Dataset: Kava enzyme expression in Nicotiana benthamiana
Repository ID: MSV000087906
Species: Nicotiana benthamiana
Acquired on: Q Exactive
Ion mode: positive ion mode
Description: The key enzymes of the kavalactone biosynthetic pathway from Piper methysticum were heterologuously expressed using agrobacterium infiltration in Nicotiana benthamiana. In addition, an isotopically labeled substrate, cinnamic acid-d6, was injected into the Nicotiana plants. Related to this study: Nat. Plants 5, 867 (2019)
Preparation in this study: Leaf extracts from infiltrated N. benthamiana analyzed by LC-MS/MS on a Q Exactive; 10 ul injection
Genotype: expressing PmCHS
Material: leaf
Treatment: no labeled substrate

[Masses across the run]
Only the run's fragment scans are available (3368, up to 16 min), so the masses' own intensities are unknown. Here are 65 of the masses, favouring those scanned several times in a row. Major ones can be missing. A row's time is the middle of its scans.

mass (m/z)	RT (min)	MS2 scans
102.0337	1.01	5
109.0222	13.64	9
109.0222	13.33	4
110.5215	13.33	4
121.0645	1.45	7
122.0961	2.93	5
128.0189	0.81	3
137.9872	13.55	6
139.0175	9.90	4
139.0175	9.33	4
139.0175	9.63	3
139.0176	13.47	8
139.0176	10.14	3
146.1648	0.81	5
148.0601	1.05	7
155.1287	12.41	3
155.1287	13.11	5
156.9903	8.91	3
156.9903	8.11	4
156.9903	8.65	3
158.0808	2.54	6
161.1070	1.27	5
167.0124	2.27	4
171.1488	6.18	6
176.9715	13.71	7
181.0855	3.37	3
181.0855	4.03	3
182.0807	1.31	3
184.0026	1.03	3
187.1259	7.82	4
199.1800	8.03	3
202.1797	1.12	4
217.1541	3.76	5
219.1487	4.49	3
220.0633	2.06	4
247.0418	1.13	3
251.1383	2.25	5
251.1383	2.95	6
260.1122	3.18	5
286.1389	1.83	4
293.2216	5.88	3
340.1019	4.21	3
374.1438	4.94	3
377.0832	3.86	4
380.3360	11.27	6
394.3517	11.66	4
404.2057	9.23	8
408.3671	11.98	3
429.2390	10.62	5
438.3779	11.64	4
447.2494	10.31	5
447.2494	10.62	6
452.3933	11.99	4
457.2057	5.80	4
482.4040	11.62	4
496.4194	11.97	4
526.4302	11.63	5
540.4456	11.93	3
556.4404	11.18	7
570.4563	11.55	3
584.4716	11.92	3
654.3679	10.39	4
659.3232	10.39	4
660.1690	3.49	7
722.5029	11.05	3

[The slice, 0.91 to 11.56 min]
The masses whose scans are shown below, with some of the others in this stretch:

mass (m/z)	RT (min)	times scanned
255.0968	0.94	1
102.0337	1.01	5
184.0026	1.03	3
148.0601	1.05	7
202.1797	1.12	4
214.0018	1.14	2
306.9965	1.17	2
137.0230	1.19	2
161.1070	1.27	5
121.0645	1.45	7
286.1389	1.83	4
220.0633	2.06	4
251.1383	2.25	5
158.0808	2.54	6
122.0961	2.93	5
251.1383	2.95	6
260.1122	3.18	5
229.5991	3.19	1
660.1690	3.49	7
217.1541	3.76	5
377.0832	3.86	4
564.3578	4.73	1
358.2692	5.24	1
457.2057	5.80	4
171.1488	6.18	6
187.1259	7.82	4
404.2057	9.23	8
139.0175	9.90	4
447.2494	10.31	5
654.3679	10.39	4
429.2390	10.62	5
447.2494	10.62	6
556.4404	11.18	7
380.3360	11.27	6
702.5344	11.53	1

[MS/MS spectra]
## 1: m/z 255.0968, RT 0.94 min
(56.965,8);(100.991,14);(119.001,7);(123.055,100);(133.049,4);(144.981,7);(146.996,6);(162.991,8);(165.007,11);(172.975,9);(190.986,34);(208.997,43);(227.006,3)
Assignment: The ion is C11H15N2O5+.

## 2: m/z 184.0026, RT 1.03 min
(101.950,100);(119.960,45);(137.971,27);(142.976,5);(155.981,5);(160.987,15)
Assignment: Reads as inorganic or metal-containing ion.

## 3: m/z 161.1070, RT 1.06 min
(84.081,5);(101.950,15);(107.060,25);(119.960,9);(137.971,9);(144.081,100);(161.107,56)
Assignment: [M+H]+ of C10H12N2, probably Anatabine, C1=CCC(c2cccnc2)NC1.
Possible structures for C10H12N2 [M+H]+ (probability):
- Anatabine, C1=CCC(c2cccnc2)NC1: 87%
- none of these: 13%
Peaks:
- m/z 84.081 C5H10N+
- m/z 107.060 C6H7N2+
- m/z 144.081 C10H10N+
- m/z 161.107 C10H13N2+ (precursor)

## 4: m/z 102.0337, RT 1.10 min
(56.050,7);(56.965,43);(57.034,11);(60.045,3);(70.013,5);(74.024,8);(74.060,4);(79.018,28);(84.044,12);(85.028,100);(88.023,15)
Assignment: Unknown.

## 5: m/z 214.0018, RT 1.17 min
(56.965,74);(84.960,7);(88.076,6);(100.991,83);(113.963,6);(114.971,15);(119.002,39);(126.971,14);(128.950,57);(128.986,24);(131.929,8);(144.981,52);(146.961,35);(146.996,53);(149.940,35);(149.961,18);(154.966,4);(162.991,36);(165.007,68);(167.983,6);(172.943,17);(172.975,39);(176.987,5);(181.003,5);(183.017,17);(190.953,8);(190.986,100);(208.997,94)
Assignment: Likely calcium adduct ion: CaC6H8NO5+.

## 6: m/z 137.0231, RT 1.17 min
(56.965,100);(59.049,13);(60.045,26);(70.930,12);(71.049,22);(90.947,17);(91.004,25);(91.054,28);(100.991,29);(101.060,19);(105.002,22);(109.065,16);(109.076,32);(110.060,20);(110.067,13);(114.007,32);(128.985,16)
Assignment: Fragments with one fitting formula: 71.049 C4H7O+, 60.045 C2H6NO+, 59.049 C3H7O+.

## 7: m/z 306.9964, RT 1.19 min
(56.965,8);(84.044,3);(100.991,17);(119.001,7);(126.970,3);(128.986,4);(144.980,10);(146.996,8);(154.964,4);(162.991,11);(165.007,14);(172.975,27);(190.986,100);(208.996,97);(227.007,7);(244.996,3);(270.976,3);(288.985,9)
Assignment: Likely calcium adduct ion: CaC8H11O10+.

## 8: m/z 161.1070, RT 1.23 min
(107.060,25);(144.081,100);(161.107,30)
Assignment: [M+H]+ of C10H12N2, probably Anatabine, C1=CCC(c2cccnc2)NC1.
Possible structures for C10H12N2 [M+H]+ (probability):
- Anatabine, C1=CCC(c2cccnc2)NC1: 90%
- none of these: 10%
Peaks:
- m/z 107.060 C6H7N2+
- m/z 144.081 C10H10N+
- m/z 161.107 C10H13N2+ (precursor)

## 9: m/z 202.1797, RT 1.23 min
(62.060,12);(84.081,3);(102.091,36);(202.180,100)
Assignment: [M+H]+ of C11H23NO2, probably 4-Hydroxy-1-(2-hydroxyethyl)-2,2,6,6-tetramethylpiperidine, CC1(C)CC(O)CC(C)(C)N1CCO.
Possible structures for C11H23NO2 [M+H]+ (probability):
- 4-Hydroxy-1-(2-hydroxyethyl)-2,2,6,6-tetramethylpiperidine, CC1(C)CC(O)CC(C)(C)N1CCO: 78%
- 1-(2-hydroxyethyl)-2,2,5,6-tetramethylpiperidin-4-ol, CC1C(O)CC(C)(C)N(CCO)C1C: 4%
- 1-(2-hydroxyethyl)-2,2,5,5-tetramethylpiperidin-4-ol, CC1(C)CN(CCO)C(C)(C)CC1O: 4%
- none of these: 14%
Peaks:
- m/z 62.060 C2H8NO+
- m/z 84.081 C5H10N+ tetrahydropyridinium (piperidine type)
- m/z 102.091 C5H12NO+
- m/z 202.180 C11H24NO2+ (precursor)

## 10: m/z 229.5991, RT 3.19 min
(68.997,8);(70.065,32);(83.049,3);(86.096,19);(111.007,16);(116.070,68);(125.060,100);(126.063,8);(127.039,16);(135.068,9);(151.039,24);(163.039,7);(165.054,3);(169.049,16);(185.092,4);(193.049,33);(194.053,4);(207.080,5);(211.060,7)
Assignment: Unassigned.

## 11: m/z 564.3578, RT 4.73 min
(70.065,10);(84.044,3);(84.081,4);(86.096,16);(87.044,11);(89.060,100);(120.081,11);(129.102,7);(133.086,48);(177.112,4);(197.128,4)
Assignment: [M+NH4]+ of C24H50O13, probably dodecaethylene glycol, OCCOCCOCCOCCOCCOCCOCCOCCOCCOCCOCCOCCO. Likely class: Organooxygen compounds.
Possible structures for C24H50O13 [M+NH4]+ (probability):
- dodecaethylene glycol, OCCOCCOCCOCCOCCOCCOCCOCCOCCOCCOCCOCCO: 75%
- none of these: 25%
Peaks:
- m/z 87.044 C4H7O2+
- m/z 89.060 C4H9O2+ (*CCOCCO)
- m/z 133.086 C6H13O3+ (*CCOCCOCCO)
- m/z 177.112 C8H17O4+ (*CCOCCOCCOCCO)

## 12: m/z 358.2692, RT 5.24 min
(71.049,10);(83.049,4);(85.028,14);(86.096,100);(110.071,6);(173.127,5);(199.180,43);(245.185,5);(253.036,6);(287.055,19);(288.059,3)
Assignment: Likely formula C18H35N3O4 ([M+H]+, ion C18H36N3O4+).
Possible structures for C18H35N3O4 [M+H]+ (probability):
- Leu-leu-leu, CC(C)CC(N)C(=O)NC(CC(C)C)C(=O)NC(CC(C)C)C(=O)O: 16%
- none of these: 84%
Peaks:
- m/z 71.049 C4H7O+
- m/z 85.028 C4H5O2+
- m/z 86.096 C5H12N+
- m/z 110.071 C5H8N3+
- m/z 173.127 C8H17N2O2+
- m/z 199.180 C11H23N2O+
- m/z 245.185 C12H25N2O3+

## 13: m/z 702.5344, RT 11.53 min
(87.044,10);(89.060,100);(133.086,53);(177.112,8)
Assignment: Tentative composition C35H76NO12+.
Possible structures for C35H72O12 [M+NH4]+ (probability):
- CCCCCCCCCCCCCOCCOCCOCCOCCOCCOCCOCCOCCOCCOCCOCCO: 41%
- none of these: 59%
Peaks:
- m/z 87.044 C4H7O2+
- m/z 89.060 C4H9O2+
- m/z 133.086 C6H13O3+
- m/z 177.112 C8H17O4+

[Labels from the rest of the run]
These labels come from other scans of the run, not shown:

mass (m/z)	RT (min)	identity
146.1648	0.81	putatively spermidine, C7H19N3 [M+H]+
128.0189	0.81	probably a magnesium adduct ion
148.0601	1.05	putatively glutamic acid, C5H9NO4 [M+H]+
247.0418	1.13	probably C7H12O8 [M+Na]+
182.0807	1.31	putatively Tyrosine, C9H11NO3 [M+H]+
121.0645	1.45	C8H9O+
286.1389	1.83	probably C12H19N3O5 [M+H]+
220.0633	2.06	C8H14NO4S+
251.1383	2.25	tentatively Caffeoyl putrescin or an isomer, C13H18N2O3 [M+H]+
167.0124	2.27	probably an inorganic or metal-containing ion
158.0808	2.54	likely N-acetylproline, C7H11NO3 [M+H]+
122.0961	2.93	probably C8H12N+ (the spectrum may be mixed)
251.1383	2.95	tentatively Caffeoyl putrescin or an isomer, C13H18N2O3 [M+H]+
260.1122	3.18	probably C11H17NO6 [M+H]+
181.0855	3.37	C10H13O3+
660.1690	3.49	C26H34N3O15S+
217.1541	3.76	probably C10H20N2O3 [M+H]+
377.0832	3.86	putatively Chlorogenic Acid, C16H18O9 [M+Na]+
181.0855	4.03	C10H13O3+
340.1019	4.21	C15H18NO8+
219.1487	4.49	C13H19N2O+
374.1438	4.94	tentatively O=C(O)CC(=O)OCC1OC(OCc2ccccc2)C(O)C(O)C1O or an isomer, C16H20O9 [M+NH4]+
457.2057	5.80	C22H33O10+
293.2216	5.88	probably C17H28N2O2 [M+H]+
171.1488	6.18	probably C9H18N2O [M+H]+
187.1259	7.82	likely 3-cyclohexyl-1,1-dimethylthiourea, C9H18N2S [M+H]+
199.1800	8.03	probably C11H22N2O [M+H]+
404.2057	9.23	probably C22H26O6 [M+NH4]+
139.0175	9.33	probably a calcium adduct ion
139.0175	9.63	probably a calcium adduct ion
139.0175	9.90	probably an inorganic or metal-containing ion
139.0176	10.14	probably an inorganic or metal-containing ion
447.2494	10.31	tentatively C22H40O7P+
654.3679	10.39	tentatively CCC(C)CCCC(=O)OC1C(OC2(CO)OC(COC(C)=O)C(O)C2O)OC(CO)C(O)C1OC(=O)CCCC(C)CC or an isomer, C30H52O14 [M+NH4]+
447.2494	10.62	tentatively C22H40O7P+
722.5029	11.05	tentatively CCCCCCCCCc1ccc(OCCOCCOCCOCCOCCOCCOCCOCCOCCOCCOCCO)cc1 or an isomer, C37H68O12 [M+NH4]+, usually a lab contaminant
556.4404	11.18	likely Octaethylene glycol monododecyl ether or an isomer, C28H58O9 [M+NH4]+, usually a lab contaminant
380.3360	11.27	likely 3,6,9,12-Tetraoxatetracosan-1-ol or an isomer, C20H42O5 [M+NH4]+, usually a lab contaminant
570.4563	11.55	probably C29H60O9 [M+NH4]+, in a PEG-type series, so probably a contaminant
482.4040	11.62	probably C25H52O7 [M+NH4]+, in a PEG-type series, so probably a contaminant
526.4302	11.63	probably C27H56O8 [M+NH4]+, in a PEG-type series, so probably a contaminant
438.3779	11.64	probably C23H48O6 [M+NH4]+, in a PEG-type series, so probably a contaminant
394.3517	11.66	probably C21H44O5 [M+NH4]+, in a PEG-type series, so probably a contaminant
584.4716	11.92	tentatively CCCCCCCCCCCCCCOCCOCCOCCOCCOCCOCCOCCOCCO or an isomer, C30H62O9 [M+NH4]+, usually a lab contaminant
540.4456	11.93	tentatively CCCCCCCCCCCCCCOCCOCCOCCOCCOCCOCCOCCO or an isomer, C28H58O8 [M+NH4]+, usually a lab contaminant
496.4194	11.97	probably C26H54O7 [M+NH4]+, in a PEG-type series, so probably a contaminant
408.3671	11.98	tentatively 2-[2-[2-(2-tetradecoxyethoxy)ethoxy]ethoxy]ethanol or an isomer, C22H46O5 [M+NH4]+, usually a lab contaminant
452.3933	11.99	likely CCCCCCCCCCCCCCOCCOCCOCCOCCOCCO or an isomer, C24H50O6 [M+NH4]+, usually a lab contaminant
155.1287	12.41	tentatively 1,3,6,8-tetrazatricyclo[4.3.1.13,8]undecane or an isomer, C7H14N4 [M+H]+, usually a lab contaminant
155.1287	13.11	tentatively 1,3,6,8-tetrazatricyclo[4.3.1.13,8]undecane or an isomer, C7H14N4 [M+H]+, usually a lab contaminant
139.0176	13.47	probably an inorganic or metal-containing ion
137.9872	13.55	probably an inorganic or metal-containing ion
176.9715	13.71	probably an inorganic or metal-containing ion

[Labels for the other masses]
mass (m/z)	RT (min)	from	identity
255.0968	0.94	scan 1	probably C11H15N2O5+
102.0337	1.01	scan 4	unassigned
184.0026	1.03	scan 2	probably an inorganic or metal-containing ion
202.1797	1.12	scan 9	likely 4-Hydroxy-1-(2-hydroxyethyl)-2,2,6,6-tetramethylpiperidine, C11H23NO2 [M+H]+, usually a lab contaminant
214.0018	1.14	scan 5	probably a calcium adduct ion
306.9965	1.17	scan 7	probably a calcium adduct ion
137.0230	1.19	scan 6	unassigned
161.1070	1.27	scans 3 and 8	likely Anatabine, C10H12N2 [M+H]+
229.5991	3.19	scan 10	unassigned
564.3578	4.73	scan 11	likely dodecaethylene glycol, C24H50O13 [M+NH4]+, usually a lab contaminant
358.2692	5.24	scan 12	probably C18H35N3O4 [M+H]+
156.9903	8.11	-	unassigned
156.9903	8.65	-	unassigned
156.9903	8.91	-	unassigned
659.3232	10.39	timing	probably [M+Na]+ of the molecule that gives 654.3679 (C30H52O14)
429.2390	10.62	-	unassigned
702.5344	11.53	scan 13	tentatively C35H76NO12+
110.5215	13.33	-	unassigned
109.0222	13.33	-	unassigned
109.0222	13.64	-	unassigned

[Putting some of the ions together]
- At 10.39 min, 2 masses probably come from one molecule, tentatively CCC(C)CCCC(=O)OC1C(OC2(CO)OC(COC(C)=O)C(O)C2O)OC(CO)C(O)C1OC(=O)CCCC(C)CC or an isomer (C30H52O14): 654.3679 [M+NH4]+ and 659.3232 [M+Na]+.